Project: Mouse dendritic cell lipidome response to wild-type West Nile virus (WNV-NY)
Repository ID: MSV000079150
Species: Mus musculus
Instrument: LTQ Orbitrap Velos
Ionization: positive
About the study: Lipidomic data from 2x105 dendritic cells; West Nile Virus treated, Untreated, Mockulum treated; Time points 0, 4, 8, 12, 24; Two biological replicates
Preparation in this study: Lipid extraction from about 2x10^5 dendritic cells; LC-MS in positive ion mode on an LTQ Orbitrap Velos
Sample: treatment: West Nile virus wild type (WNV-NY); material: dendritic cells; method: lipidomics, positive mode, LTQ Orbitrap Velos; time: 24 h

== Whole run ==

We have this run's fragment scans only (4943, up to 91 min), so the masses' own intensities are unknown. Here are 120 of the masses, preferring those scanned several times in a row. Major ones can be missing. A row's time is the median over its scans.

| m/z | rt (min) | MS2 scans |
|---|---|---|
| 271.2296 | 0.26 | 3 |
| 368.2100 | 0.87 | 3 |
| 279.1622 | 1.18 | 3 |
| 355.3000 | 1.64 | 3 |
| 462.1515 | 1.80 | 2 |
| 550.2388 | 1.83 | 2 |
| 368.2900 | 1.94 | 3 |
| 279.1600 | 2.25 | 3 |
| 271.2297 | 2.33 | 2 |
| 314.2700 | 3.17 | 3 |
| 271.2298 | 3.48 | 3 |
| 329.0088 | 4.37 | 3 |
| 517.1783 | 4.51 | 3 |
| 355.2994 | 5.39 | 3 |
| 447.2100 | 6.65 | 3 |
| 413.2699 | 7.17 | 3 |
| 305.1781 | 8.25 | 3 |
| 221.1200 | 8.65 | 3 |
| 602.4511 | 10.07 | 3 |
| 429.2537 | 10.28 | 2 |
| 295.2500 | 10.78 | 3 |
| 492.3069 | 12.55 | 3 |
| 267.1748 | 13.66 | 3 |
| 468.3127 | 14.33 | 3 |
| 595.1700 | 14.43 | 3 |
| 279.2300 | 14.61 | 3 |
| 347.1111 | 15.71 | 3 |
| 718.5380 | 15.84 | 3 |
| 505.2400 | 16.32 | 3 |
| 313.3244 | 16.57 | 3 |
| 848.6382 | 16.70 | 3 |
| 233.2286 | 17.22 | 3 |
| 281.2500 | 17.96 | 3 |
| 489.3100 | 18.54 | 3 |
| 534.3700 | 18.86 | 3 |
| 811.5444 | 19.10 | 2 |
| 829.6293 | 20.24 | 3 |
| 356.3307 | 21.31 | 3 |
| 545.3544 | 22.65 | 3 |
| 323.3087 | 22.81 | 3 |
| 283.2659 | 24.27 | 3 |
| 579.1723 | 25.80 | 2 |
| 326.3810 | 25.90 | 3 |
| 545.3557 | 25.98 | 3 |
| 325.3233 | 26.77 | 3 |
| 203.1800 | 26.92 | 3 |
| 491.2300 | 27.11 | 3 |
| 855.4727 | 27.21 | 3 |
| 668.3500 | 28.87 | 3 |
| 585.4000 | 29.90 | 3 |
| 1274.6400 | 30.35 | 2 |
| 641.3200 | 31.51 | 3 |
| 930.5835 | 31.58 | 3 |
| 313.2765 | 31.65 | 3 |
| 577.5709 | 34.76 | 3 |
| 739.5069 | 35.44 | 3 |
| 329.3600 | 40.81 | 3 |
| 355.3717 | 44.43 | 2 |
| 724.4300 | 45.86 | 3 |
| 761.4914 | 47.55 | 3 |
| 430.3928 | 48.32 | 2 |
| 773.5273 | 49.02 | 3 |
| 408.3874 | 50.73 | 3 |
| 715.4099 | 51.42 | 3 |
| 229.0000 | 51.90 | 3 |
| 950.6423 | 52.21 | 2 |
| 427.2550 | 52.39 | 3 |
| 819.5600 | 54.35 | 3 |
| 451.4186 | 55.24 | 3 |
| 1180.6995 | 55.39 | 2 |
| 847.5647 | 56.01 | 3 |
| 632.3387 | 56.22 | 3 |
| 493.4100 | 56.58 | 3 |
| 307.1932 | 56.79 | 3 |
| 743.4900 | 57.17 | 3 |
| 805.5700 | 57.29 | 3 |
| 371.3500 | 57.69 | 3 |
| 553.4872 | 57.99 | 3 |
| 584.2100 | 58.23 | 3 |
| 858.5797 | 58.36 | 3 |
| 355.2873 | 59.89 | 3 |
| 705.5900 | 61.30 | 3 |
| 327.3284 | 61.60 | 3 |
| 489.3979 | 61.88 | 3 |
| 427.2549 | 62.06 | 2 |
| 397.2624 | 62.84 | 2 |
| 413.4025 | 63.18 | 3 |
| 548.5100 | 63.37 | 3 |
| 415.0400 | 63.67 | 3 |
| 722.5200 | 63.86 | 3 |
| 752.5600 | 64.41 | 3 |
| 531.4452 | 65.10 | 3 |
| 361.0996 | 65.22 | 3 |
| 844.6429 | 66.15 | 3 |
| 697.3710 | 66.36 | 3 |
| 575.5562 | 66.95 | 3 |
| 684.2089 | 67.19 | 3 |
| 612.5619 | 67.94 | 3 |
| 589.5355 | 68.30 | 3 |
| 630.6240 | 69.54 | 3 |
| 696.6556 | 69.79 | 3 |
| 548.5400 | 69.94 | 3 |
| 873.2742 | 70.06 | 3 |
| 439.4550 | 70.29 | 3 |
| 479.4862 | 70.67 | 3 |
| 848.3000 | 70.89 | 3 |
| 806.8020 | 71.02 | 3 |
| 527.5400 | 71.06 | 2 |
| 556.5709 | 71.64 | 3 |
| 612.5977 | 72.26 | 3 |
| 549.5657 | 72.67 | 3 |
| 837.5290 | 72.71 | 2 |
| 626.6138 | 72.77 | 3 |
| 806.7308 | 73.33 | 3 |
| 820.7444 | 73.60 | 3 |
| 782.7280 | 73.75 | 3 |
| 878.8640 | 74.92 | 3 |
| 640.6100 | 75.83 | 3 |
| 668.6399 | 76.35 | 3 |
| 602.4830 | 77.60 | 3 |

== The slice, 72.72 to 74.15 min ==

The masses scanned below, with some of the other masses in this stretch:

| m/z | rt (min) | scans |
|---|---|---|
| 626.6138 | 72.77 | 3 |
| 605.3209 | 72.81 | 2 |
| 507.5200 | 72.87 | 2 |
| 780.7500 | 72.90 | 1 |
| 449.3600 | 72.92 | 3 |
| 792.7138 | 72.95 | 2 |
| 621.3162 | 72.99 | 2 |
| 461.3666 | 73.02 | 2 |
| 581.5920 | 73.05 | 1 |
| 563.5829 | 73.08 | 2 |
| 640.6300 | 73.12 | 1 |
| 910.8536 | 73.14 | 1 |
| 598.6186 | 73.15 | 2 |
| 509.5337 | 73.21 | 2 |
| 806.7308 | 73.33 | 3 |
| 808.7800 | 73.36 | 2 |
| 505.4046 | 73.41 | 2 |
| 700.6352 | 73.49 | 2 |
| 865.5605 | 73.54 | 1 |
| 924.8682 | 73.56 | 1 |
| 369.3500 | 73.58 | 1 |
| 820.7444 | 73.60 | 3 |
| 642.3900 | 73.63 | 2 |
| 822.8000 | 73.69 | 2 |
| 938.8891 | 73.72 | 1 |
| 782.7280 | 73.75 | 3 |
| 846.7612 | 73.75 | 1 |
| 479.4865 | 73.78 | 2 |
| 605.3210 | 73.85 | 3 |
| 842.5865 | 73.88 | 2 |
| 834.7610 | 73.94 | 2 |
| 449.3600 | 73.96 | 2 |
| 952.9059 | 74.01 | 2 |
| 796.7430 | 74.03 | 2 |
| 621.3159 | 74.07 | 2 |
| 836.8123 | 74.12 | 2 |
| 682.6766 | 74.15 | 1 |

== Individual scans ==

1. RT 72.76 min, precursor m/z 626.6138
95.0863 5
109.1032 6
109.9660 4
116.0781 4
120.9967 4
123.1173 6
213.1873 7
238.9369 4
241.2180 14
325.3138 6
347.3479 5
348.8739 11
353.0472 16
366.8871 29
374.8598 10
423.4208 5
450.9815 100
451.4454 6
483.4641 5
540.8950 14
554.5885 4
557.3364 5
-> Reads as inorganic or metal-containing ion.

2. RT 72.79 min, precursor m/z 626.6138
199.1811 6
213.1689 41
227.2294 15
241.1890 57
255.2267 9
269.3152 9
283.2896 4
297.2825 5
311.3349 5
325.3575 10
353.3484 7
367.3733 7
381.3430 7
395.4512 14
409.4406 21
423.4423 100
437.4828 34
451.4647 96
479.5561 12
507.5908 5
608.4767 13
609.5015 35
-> Tentative composition C39H80NO4+. Some main peaks are unassigned, so the spectrum may be mixed.

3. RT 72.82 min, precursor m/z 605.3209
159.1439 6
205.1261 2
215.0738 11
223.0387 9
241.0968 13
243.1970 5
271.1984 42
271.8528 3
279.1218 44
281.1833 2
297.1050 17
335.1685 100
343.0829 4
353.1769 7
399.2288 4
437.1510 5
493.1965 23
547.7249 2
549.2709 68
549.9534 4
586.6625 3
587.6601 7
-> Ion formula C33H51O6P2+; adduct and structure open. This scan alone may not settle the call.

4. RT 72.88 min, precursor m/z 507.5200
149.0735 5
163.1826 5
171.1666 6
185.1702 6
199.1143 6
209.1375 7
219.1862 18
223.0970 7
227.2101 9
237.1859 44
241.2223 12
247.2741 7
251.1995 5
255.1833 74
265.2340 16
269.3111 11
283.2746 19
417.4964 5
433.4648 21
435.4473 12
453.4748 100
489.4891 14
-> Tentative composition C34H67O2+. This scan alone may not settle the call. Some main peaks are unassigned, so the spectrum may be mixed.

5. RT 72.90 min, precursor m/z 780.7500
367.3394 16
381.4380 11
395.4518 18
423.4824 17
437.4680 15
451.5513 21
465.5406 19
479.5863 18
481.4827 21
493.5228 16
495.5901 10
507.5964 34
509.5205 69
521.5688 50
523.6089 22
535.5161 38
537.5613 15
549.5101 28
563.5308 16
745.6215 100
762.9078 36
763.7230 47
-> Tentative composition C49H98NO5+.

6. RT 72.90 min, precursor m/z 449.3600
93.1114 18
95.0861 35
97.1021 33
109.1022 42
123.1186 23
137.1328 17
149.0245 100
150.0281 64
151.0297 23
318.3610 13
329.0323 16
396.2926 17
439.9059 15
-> By mass alone: 109.1022 C8H13+, 97.1021 C7H13+, 95.0861 C7H11+.

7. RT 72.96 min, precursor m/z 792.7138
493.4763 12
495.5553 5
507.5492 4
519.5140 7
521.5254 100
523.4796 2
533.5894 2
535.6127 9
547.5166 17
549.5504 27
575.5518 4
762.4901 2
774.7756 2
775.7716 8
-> Tentative composition C49H94NO6+.

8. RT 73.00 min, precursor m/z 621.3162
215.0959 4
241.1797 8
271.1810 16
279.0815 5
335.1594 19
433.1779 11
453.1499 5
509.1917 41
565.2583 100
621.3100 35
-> Ion formula C33H51O7P2+; adduct and structure open. This scan alone may not settle the call.

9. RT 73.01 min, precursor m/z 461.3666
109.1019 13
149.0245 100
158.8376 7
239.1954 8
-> Tentative composition C29H49O4+.
Peaks:
109.1019 C8H13+
149.0245 C8H5O3+

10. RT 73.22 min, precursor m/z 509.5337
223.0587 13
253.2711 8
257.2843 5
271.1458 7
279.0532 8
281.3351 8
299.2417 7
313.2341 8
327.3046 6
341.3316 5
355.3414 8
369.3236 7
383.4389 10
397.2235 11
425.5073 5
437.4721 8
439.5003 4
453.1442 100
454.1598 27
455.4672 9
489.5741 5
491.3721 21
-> Tentative composition C34H69O2+. This scan alone may not settle the call. Some main peaks are unassigned, so the spectrum may be mixed.

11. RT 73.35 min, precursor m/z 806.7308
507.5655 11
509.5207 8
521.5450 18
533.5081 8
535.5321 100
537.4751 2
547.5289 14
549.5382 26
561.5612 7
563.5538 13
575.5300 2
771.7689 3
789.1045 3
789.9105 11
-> Ion formula C50H96NO6+; adduct and structure open. This scan alone may not settle the call.

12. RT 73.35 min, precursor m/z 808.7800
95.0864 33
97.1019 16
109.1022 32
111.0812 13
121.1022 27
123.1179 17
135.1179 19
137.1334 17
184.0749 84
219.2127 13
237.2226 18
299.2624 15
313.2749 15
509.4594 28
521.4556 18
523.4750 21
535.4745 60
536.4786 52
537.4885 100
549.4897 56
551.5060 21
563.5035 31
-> By mass alone: 137.1334 C10H17+, 135.1179 C10H15+, 123.1179 C9H15+, 121.1022 C9H13+, 111.0812 C7H11O+, 109.1022 C8H13+, 97.1019 C7H13+, 95.0864 C7H11+.

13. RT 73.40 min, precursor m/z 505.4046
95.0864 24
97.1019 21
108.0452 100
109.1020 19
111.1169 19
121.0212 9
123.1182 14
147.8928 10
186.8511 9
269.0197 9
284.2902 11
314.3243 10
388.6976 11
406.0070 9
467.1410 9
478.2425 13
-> By mass alone: 123.1182 C9H15+, 109.1020 C8H13+, 108.0452 C6H6NO+, 97.1019 C7H13+, 95.0864 C7H11+. Ranked ion formulas (unconfirmed): C30H53N2O4+ 0.30.

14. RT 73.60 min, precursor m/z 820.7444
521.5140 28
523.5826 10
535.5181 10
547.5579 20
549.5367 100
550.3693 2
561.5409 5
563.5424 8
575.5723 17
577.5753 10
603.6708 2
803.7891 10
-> Tentative composition C51H98NO6+. This scan alone may not settle the call.

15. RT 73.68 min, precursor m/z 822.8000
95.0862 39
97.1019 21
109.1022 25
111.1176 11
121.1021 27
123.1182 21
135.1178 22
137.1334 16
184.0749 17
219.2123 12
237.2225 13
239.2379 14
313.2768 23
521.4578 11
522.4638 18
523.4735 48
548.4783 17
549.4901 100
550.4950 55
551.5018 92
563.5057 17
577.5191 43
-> Tentative composition C52H104NO5+. This scan alone may not settle the call.

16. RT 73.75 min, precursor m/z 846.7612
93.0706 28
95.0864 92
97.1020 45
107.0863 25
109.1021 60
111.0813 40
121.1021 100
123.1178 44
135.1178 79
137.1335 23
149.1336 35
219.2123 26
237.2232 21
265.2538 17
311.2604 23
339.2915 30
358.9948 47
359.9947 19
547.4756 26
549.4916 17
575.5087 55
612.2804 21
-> Level 3: TG 50:3 | C53H96O6 | [M+NH4]+. Only the total of carbons and double bonds is known.
Peaks:
93.0706 C7H9+
95.0864 C7H11+
97.1020 C7H13+
107.0863 C8H11+
109.1021 C8H13+
111.0813 C7H11O+
121.1021 C9H13+
123.1178 C9H15+
135.1178 C10H15+
137.1335 C10H17+
149.1336 C11H17+
219.2123 C16H27+
237.2232 C16H29O+
265.2538 C18H33O+
311.2604 C19H35O3+
339.2915 C21H39O3+
547.4756 C35H63O4+
549.4916 C35H65O4+
575.5087 C37H67O4+

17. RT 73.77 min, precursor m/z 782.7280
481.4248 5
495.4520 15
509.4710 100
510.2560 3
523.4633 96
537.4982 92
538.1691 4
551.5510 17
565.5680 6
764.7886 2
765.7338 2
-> Ion formula C48H96NO6+; adduct and structure open.

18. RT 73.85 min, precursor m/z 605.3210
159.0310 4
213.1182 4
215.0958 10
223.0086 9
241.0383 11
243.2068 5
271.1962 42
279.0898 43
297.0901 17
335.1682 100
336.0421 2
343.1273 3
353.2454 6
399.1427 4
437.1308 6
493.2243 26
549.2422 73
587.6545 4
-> Ion formula C33H51O6P2+; adduct and structure open. This scan alone may not settle the call.

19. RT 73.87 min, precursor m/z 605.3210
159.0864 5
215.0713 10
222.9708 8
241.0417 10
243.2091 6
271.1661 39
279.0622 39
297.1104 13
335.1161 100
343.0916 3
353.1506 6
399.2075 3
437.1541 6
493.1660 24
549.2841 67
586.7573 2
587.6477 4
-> Ion formula C33H51O6P2+; adduct and structure open. This scan alone may not settle the call.

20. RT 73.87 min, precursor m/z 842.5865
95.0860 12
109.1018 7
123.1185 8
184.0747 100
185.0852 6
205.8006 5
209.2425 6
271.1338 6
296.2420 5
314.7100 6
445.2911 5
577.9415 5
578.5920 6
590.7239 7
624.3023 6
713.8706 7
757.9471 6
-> By mass alone: 109.1018 C8H13+, 95.0860 C7H11+.

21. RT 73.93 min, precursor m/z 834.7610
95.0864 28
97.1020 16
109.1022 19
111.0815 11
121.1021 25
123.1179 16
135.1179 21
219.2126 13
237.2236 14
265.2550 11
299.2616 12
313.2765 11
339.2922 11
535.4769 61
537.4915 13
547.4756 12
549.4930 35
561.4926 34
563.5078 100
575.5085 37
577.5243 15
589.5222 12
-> Lipid: TG 49:2 (C52H96O6, [M+NH4]+). Sum composition; the individual chains are not resolved.
Peaks:
95.0864 C7H11+
97.1020 C7H13+
109.1022 C8H13+
111.0815 C7H11O+
121.1021 C9H13+
123.1179 C9H15+
135.1179 C10H15+
219.2126 C16H27+
237.2236 C16H29O+
265.2550 C18H33O+
299.2616 C18H35O3+
313.2765 C19H37O3+
339.2922 C21H39O3+
535.4769 C34H63O4+
537.4915 C34H65O4+
547.4756 C35H63O4+
549.4930 C35H65O4+
561.4926 C36H65O4+
563.5078 C36H67O4+
575.5085 C37H67O4+
577.5243 C37H69O4+
589.5222 C38H69O4+

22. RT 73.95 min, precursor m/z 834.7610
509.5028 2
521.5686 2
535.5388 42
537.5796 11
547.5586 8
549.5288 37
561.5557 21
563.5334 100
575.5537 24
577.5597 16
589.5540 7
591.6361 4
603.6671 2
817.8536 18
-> Tentative composition C52H100NO6+.
Peaks:
549.5288 C36H69O3+
577.5597 C38H73O3+

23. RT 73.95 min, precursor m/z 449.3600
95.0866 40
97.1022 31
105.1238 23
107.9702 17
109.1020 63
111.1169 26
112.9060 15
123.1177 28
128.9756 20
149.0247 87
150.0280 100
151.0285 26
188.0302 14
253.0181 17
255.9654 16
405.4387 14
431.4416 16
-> By mass alone: 123.1177 C9H15+, 109.1020 C8H13+, 97.1022 C7H13+, 95.0866 C7H11+.

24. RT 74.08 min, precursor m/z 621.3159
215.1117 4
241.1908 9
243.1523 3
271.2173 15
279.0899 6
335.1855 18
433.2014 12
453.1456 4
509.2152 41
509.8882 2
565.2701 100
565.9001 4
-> Ion formula C33H51O7P2+; adduct and structure open. This scan alone may not settle the call. Some main peaks are unassigned, so the spectrum may be mixed.

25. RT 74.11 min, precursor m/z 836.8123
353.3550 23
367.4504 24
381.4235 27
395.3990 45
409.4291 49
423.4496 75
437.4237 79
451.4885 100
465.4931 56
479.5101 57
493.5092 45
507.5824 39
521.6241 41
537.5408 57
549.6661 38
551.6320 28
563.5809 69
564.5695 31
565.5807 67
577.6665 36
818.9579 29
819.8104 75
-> Tentative composition C53H106NO5+. This scan alone may not settle the call.

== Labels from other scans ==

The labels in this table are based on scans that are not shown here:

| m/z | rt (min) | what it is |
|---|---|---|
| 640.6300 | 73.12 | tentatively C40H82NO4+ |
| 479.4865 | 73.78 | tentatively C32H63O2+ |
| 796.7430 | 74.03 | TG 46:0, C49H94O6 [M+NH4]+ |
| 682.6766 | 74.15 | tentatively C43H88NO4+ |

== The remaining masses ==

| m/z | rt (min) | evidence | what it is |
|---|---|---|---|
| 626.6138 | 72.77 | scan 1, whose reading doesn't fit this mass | unassigned |
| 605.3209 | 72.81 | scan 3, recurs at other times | probably C33H51O6P2+ (perhaps background, or a peak's tail) |
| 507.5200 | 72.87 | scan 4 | tentatively C34H67O2+ (the spectrum may be mixed) |
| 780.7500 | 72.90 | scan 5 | tentatively C49H98NO5+ |
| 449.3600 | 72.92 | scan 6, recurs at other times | unassigned (perhaps background, or a peak's tail) |
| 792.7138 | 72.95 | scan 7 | tentatively C49H94NO6+ |
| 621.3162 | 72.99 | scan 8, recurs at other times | probably C33H51O7P2+ (perhaps background, or a peak's tail) |
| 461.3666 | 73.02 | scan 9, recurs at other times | tentatively C29H49O4+ (perhaps background, or a peak's tail) |
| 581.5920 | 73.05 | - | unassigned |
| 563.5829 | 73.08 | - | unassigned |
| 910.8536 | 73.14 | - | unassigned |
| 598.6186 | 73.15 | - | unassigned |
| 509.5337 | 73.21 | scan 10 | tentatively C34H69O2+ (the spectrum may be mixed) |
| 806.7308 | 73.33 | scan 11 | probably C50H96NO6+ |
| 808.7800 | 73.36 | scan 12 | unassigned |
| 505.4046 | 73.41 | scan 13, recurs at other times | unassigned (perhaps background, or a peak's tail) |
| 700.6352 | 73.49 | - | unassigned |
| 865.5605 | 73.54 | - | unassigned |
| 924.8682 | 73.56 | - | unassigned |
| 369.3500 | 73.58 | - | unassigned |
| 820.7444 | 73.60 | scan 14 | tentatively C51H98NO6+ |
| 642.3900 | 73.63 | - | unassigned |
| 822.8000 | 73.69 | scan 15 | tentatively C52H104NO5+ |
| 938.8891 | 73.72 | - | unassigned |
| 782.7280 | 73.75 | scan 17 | probably C48H96NO6+ |
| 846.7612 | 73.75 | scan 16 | TG 50:3, C53H96O6 [M+NH4]+ |
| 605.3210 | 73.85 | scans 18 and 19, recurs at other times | probably C33H51O6P2+ (perhaps background, or a peak's tail) |
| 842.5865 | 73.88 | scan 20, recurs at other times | unassigned (perhaps background, or a peak's tail) |
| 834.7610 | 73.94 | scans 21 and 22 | TG 49:2, C52H96O6 [M+NH4]+ |
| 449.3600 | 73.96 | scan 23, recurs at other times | unassigned (perhaps background, or a peak's tail) |
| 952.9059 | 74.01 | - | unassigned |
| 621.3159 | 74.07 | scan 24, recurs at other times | probably C33H51O7P2+ (the spectrum may be mixed) (perhaps background, or a peak's tail) |
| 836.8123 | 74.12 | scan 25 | tentatively C53H106NO5+ |